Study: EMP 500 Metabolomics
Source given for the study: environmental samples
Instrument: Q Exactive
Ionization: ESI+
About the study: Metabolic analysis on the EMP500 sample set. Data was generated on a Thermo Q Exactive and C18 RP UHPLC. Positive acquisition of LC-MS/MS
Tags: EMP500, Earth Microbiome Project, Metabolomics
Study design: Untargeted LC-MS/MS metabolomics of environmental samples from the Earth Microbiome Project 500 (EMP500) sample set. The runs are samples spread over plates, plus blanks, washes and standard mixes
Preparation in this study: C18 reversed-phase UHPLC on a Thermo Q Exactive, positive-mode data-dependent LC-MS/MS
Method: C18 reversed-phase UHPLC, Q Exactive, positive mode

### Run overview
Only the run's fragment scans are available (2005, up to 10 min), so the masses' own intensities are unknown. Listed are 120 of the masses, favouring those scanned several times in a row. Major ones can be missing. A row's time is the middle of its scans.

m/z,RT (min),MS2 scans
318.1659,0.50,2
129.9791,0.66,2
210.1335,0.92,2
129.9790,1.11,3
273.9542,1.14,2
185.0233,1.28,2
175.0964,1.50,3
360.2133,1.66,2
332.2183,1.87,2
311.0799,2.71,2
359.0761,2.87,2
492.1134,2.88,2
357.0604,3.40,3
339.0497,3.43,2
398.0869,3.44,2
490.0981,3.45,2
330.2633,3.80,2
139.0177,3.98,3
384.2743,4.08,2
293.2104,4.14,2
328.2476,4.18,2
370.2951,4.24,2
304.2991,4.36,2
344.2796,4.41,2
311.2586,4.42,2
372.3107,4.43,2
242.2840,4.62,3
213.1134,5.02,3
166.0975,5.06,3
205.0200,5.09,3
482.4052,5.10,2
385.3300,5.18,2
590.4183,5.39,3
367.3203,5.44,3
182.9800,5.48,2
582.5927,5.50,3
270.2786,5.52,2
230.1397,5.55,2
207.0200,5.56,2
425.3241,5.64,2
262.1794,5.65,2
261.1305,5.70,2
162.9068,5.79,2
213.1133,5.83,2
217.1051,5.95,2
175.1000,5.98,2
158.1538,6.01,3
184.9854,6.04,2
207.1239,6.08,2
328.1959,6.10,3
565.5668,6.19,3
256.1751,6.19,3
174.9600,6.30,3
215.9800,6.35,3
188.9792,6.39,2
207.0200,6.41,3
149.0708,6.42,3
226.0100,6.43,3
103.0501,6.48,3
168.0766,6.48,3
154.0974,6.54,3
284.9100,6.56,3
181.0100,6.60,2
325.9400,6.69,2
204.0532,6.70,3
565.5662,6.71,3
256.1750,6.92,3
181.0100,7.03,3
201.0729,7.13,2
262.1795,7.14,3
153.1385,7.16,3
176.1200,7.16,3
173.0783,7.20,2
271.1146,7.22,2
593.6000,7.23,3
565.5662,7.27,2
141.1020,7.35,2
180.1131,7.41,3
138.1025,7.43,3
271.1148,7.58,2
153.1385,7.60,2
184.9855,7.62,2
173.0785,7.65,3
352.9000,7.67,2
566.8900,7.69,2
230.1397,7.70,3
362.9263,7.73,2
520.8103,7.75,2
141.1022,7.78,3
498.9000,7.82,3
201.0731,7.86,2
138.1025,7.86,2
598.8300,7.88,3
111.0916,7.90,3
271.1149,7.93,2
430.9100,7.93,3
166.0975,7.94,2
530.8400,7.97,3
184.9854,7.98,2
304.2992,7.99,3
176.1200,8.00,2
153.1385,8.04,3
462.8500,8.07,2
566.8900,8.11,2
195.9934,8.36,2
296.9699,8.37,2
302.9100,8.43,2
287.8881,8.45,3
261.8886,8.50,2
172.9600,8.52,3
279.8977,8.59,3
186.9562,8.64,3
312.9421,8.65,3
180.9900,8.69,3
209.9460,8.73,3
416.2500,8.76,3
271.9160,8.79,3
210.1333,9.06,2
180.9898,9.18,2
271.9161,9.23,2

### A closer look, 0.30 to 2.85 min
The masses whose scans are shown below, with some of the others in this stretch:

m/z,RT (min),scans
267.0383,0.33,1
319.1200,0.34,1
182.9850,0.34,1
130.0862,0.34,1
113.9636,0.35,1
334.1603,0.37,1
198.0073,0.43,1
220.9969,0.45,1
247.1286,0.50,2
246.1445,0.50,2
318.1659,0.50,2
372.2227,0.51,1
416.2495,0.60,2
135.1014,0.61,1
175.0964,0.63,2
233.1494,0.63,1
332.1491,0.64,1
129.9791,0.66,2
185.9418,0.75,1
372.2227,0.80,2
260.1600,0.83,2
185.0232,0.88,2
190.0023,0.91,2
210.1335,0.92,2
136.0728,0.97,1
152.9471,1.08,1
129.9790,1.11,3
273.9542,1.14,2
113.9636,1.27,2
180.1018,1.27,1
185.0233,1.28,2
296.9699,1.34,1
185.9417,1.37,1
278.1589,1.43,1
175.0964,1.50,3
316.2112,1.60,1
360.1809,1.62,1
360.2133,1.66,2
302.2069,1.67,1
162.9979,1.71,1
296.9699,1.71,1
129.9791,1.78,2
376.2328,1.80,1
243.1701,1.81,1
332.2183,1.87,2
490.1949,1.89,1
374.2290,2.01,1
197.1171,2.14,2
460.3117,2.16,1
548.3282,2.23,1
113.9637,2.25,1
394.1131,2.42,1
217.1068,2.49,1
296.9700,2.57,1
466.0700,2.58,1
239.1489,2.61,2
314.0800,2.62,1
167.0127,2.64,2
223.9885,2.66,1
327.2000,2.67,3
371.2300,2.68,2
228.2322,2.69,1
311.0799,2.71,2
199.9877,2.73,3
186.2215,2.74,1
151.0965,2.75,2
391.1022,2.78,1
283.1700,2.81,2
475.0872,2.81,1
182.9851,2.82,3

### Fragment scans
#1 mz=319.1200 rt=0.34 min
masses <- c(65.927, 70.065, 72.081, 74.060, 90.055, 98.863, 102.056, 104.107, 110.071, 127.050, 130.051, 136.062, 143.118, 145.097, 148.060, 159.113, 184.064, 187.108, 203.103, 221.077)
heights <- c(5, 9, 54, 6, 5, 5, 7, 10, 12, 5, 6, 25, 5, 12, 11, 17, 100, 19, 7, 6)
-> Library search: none. No formula scored well. By mass alone: 136.062 C5H6N5+, 127.050 C5H7N2O2+, 110.071 C5H8N3+, 104.107 C5H14NO+, 102.056 C4H8NO2+, 90.055 C3H8NO2+, 74.060 C3H8NO+, 72.081 C4H10N+, 70.065 C4H8N+. Possible markers: 136.062 (protonated adenine).

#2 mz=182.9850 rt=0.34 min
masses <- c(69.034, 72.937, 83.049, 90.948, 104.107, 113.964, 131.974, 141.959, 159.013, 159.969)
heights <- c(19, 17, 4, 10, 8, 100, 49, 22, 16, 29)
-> Reads as inorganic or metal-containing ion. Estimated probability 0.80.

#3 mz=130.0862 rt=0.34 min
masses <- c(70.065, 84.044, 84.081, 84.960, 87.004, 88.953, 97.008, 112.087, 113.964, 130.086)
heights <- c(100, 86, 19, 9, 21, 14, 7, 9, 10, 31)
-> Ion formula C6H12NO2+; adduct and structure open. This scan alone may not settle the call. Estimated probability 0.97.
Peak formulas, by exact mass:
- m/z 130.086 precursor
- m/z 84.081 C5H10N+ (loss of CH2O2)
- m/z 84.044 C4H6NO+ (loss of C2H6O)
- m/z 70.065 C4H8N+ (loss of C2H4O2)

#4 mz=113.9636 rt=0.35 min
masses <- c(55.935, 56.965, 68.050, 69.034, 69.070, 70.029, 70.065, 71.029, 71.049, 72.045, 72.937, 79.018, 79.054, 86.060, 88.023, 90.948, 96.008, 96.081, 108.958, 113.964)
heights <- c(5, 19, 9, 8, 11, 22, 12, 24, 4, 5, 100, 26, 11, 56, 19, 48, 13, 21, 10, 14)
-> Likely iron adduct ion: FeC2H4NO+. Estimated probability 0.97.

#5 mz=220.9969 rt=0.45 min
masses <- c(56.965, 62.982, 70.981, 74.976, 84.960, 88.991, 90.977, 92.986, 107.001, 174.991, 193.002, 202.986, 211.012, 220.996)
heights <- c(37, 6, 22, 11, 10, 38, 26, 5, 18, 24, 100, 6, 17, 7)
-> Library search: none. No formula scored well. Precursor loses CO to 193.002, CH2O2 to 174.991.

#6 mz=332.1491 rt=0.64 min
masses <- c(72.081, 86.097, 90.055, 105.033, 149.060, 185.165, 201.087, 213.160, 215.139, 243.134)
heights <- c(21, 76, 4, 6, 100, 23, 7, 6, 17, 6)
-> Tentative composition C18H22NO5+. Estimated probability 0.80.
Peak formulas, by exact mass:
- m/z 149.060 C9H9O2+ (loss of C9H13NO3)
- m/z 105.033 C7H5O+
- m/z 90.055 C3H8NO2+
- m/z 86.097 C5H12N+
- m/z 72.081 C4H10N+
Possible structures for C18H18O5 [M+NH4]+ (probability):
- Diethylene glycol dibenzoate, O=C(OCCOCCOC(=O)c1ccccc1)c1ccccc1, p=25%
- something else, p=75%

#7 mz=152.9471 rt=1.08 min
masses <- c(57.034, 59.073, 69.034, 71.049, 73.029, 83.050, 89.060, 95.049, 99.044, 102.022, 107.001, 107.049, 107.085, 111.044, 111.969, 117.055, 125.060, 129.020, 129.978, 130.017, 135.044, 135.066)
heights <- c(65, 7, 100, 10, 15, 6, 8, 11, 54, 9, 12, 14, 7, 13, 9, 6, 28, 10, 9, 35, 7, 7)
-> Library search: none. No formula scored well.

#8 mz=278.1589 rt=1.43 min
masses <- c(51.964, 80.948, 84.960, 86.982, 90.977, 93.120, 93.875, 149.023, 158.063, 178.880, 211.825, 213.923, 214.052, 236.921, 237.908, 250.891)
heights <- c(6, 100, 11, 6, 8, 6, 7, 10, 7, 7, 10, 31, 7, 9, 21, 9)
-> Ion formula C12H24NO6+; adduct and structure open. This scan alone may not settle the call. Much of the strong signal is not assigned to this ion.

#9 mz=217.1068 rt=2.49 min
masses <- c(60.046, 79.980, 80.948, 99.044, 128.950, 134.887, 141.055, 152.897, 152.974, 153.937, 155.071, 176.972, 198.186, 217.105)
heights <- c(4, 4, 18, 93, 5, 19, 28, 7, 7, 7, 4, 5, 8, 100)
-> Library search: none. No formula scored well. By mass alone: 141.055 C7H9O3+, 99.044 C5H7O2+.

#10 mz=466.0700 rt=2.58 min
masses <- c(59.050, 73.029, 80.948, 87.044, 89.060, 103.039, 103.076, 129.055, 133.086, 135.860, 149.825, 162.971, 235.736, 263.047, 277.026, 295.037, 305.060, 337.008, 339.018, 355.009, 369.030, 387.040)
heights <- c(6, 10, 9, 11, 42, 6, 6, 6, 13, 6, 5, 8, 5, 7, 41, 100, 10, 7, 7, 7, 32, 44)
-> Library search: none. Tentative formulas, best first: C22H16N3O7S+, score 0.18. By mass alone: 133.086 C6H13O3+, 129.055 C6H9O3+, 103.076 C5H11O2+, 103.039 C4H7O3+, 89.060 C4H9O2+, 87.044 C4H7O2+, 73.029 C3H5O2+, 59.050 C3H7O+. Possible markers: 89.060 (polyethylene glycol unit).

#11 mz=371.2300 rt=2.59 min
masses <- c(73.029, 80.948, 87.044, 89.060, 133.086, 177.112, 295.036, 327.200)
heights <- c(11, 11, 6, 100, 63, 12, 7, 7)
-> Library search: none. No formula scored well. By mass alone: 133.086 C6H13O3+, 89.060 C4H9O2+, 87.044 C4H7O2+, 73.029 C3H5O2+. Possible markers: 133.086 (polyethylene glycol unit), 89.060 (polyethylene glycol unit).

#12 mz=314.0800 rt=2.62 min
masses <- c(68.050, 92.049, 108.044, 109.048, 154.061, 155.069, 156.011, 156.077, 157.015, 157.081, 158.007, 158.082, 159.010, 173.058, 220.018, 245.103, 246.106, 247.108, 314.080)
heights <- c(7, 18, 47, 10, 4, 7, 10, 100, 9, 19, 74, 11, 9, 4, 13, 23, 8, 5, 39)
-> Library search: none. No formula scored well. By mass alone: 158.082 C7H12NO3+, 156.077 C6H10N3O2+, 108.044 C6H6NO+, 92.049 C6H6N+, 68.050 C4H6N+.

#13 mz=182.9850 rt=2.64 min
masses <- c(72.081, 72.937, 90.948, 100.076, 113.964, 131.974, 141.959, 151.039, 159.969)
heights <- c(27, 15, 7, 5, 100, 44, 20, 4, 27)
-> Likely iron adduct ion: FeC5H7N2O2+. Estimated probability 0.82.

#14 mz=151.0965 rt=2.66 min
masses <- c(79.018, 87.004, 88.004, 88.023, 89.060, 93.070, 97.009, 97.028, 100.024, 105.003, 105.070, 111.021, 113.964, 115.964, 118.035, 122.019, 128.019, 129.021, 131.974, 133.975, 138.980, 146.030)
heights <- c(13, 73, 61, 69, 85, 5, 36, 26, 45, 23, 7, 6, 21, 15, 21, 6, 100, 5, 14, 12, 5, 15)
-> Ion formula C6H15O4+; adduct and structure open. Much of the strong signal is not assigned to this ion.

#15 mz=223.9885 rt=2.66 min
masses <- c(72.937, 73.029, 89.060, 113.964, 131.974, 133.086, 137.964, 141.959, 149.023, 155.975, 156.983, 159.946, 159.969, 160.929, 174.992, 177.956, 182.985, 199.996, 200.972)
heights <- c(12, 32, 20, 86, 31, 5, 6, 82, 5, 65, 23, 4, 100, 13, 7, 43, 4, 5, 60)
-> Reads as inorganic or metal-containing ion. Estimated probability 0.80.

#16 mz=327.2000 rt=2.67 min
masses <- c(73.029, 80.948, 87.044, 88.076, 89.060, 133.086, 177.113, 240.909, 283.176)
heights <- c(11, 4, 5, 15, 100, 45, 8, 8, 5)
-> [M+H]+ of C14H30O8, probably heptaethylene glycol, OCCOCCOCCOCCOCCOCCOCCO. Estimated probability 0.72. Likely class: Organooxygen compounds.
Peak formulas, by exact mass:
- m/z 283.176 C12H27O7+ (loss of C2H4O)
- m/z 177.113 C8H17O4+ (loss of C6H14O4)
- m/z 133.086 C6H13O3+ (loss of C8H18O5)
- m/z 89.060 C4H9O2+
- m/z 87.044 C4H7O2+
- m/z 73.029 C3H5O2+
Possible structures for C14H30O8 [M+H]+ (probability):
- heptaethylene glycol, OCCOCCOCCOCCOCCOCCOCCO, p=72%
- something else, p=28%

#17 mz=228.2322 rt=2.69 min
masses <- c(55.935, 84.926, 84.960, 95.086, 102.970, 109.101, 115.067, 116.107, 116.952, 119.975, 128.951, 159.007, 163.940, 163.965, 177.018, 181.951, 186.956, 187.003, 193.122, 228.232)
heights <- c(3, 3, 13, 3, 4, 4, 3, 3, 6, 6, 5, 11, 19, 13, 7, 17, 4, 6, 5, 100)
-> Reads as inorganic or metal-containing ion. This scan alone may not settle the call. Estimated probability 0.78.

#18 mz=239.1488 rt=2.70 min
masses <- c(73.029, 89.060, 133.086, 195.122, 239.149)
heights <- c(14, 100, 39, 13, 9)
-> [M+H]+ of C10H22O6, probably pentaethylene glycol, OCCOCCOCCOCCOCCO. Estimated probability 0.88. Likely class: Organooxygen compounds.
Peak formulas, by exact mass:
- m/z 239.149 precursor
- m/z 195.122 C8H19O5+ (loss of C2H4O)
- m/z 133.086 C6H13O3+ (loss of C4H10O3)
- m/z 89.060 C4H9O2+ (loss of C6H14O4)
- m/z 73.029 C3H5O2+
Possible structures for C10H22O6 [M+H]+ (probability):
- pentaethylene glycol, OCCOCCOCCOCCOCCO, p=88%
- something else, p=12%

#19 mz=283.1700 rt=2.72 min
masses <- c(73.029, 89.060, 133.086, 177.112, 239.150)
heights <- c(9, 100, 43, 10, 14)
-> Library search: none. No formula scored well. By mass alone: 133.086 C6H13O3+, 89.060 C4H9O2+, 73.029 C3H5O2+. Possible markers: 133.086 (polyethylene glycol unit), 89.060 (polyethylene glycol unit).

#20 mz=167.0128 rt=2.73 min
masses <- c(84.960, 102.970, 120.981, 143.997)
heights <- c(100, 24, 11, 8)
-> Reads as inorganic or metal-containing ion. Estimated probability 0.80.

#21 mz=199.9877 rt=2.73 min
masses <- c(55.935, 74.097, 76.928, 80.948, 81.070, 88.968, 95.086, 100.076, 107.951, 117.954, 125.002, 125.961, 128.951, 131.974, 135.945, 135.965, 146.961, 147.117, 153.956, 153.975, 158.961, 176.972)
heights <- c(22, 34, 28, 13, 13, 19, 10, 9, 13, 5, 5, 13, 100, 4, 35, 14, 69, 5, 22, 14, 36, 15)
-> Reads as inorganic or metal-containing ion. Estimated probability 0.80.

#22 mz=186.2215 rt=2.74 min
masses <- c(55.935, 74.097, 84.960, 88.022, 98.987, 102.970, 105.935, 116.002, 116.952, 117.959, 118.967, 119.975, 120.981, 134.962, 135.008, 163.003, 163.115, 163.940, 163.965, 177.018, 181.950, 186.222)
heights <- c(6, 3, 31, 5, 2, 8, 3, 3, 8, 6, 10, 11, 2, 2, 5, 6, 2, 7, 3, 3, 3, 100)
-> Ion formula C12H28N+; adduct and structure open.

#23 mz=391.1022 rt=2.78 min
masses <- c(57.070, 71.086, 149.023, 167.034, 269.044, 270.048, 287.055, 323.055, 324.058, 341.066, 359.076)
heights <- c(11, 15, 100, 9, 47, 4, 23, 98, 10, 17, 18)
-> [M+H]+ of C19H18O9; probably COCc1c(O)c(C(=O)O)c(C)c2c1OC(=O)c1c(C)cc(O)c(CO)c1O2 or a near isomer. Estimated probability 0.77.
Peak formulas, by exact mass:
- m/z 359.076 C18H15O8+ (loss of CH4O)
- m/z 341.066 C18H13O7+
- m/z 323.055 C18H11O6+
- m/z 287.055 C15H11O6+ (loss of C4H8O3)
- m/z 269.044 C15H9O5+ (loss of C4H10O4)
- m/z 167.034 C8H7O4+
- m/z 149.023 C8H5O3+
- m/z 71.086 C5H11+
- m/z 57.070 C4H9+
Possible structures for C19H18O9 [M+H]+ (probability):
- COCc1c(O)c(C(=O)O)c(C)c2c1OC(=O)c1c(C)cc(O)c(CO)c1O2, p=37%
- COCc1c(O)cc(C)c2c1Oc1c(C)c(C(=O)O)c(O)c(CO)c1OC2=O (in silico), p=4%
- something else, p=59%

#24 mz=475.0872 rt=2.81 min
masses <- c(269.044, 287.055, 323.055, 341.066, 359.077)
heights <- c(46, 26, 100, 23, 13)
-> [M+H]+ of C22H18O12; probably Cc1cc(O)c(CO)c2c1C(=O)Oc1c(COC(=O)C=CC(=O)O)c(O)c(C(=O)O)c(C)c1O2 or a near isomer. Estimated probability 0.86.
Peak formulas, by exact mass:
- m/z 359.077 C18H15O8+ (loss of C4H4O4)
- m/z 341.066 C18H13O7+ (loss of C4H6O5)
- m/z 323.055 C18H11O6+ (loss of C4H8O6)
- m/z 287.055 C15H11O6+ (loss of C7H8O6)
- m/z 269.044 C15H9O5+
Possible structures for C22H18O12 [M+H]+ (probability):
- Cc1cc(O)c(CO)c2c1C(=O)Oc1c(COC(=O)C=CC(=O)O)c(O)c(C(=O)O)c(C)c1O2, p=45%
- something else, p=55%

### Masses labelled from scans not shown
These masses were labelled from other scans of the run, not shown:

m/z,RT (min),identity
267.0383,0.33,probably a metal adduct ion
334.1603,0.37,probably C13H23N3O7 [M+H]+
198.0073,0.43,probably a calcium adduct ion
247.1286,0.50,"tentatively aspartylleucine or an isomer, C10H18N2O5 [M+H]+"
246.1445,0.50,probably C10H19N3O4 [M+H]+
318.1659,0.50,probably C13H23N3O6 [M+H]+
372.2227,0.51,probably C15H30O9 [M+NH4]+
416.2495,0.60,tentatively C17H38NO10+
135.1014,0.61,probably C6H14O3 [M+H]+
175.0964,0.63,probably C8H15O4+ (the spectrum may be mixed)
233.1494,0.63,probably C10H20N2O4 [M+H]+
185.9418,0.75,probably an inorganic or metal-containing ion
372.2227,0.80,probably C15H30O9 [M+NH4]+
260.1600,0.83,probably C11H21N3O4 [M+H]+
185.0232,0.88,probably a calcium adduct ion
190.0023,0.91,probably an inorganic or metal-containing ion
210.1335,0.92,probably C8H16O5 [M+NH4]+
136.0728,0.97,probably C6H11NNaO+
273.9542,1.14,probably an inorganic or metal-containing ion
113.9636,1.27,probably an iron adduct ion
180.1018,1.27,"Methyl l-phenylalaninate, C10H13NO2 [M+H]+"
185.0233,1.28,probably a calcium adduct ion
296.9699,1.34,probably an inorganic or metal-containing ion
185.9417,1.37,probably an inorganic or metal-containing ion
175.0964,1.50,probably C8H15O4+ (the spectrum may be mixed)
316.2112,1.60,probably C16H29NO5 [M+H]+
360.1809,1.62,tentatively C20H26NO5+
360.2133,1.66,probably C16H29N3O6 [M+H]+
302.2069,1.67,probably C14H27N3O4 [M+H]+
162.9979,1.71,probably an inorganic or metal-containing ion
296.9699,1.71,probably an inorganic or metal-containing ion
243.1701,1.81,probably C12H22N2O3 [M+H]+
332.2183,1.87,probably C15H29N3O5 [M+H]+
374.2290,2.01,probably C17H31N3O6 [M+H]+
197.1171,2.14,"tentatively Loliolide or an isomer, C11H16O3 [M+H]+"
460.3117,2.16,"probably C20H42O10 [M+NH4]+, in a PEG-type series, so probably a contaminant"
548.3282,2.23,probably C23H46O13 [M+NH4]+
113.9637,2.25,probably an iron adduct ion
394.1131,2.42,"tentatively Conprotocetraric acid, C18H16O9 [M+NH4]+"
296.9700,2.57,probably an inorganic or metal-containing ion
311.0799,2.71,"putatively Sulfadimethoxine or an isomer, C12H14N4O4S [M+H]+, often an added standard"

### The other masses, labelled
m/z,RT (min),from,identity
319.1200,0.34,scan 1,unassigned
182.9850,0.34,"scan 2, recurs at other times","probably an inorganic or metal-containing ion (perhaps background, or a peak's tail)"
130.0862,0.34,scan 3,probably C6H12NO2+
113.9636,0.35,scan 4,probably an iron adduct ion
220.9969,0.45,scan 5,unassigned
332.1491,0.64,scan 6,tentatively C18H22NO5+
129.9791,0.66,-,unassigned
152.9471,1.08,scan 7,unassigned
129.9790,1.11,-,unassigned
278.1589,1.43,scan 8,probably C12H24NO6+ (the spectrum may be mixed)
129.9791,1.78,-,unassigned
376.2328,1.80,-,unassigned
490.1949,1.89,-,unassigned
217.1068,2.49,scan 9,unassigned
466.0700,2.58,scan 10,unassigned
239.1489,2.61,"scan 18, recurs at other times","likely pentaethylene glycol, C10H22O6 [M+H]+, usually a lab contaminant (perhaps background, or a peak's tail)"
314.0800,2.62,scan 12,unassigned
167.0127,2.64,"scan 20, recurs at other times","probably an inorganic or metal-containing ion (perhaps background, or a peak's tail)"
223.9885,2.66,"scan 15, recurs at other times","probably an inorganic or metal-containing ion (perhaps background, or a peak's tail)"
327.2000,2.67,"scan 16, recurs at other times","likely heptaethylene glycol, C14H30O8 [M+H]+, usually a lab contaminant (perhaps background, or a peak's tail)"
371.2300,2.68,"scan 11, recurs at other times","unassigned (perhaps background, or a peak's tail)"
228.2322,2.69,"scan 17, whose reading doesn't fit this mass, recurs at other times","unassigned (perhaps background, or a peak's tail)"
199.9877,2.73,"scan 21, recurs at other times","probably an inorganic or metal-containing ion (perhaps background, or a peak's tail)"
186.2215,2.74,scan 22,probably C12H28N+
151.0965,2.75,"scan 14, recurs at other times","probably C6H15O4+ (the spectrum may be mixed) (perhaps background, or a peak's tail)"
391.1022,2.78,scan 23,"likely COCc1c(O)c(C(=O)O)c(C)c2c1OC(=O)c1c(C)cc(O)c(CO)c1O2 or an isomer, C19H18O9 [M+H]+"
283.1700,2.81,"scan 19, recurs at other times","unassigned (perhaps background, or a peak's tail)"
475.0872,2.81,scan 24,"likely Cc1cc(O)c(CO)c2c1C(=O)Oc1c(COC(=O)C=CC(=O)O)c(O)c(C(=O)O)c(C)c1O2 or an isomer, C22H18O12 [M+H]+"
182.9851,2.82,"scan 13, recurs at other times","probably an iron adduct ion (perhaps background, or a peak's tail)"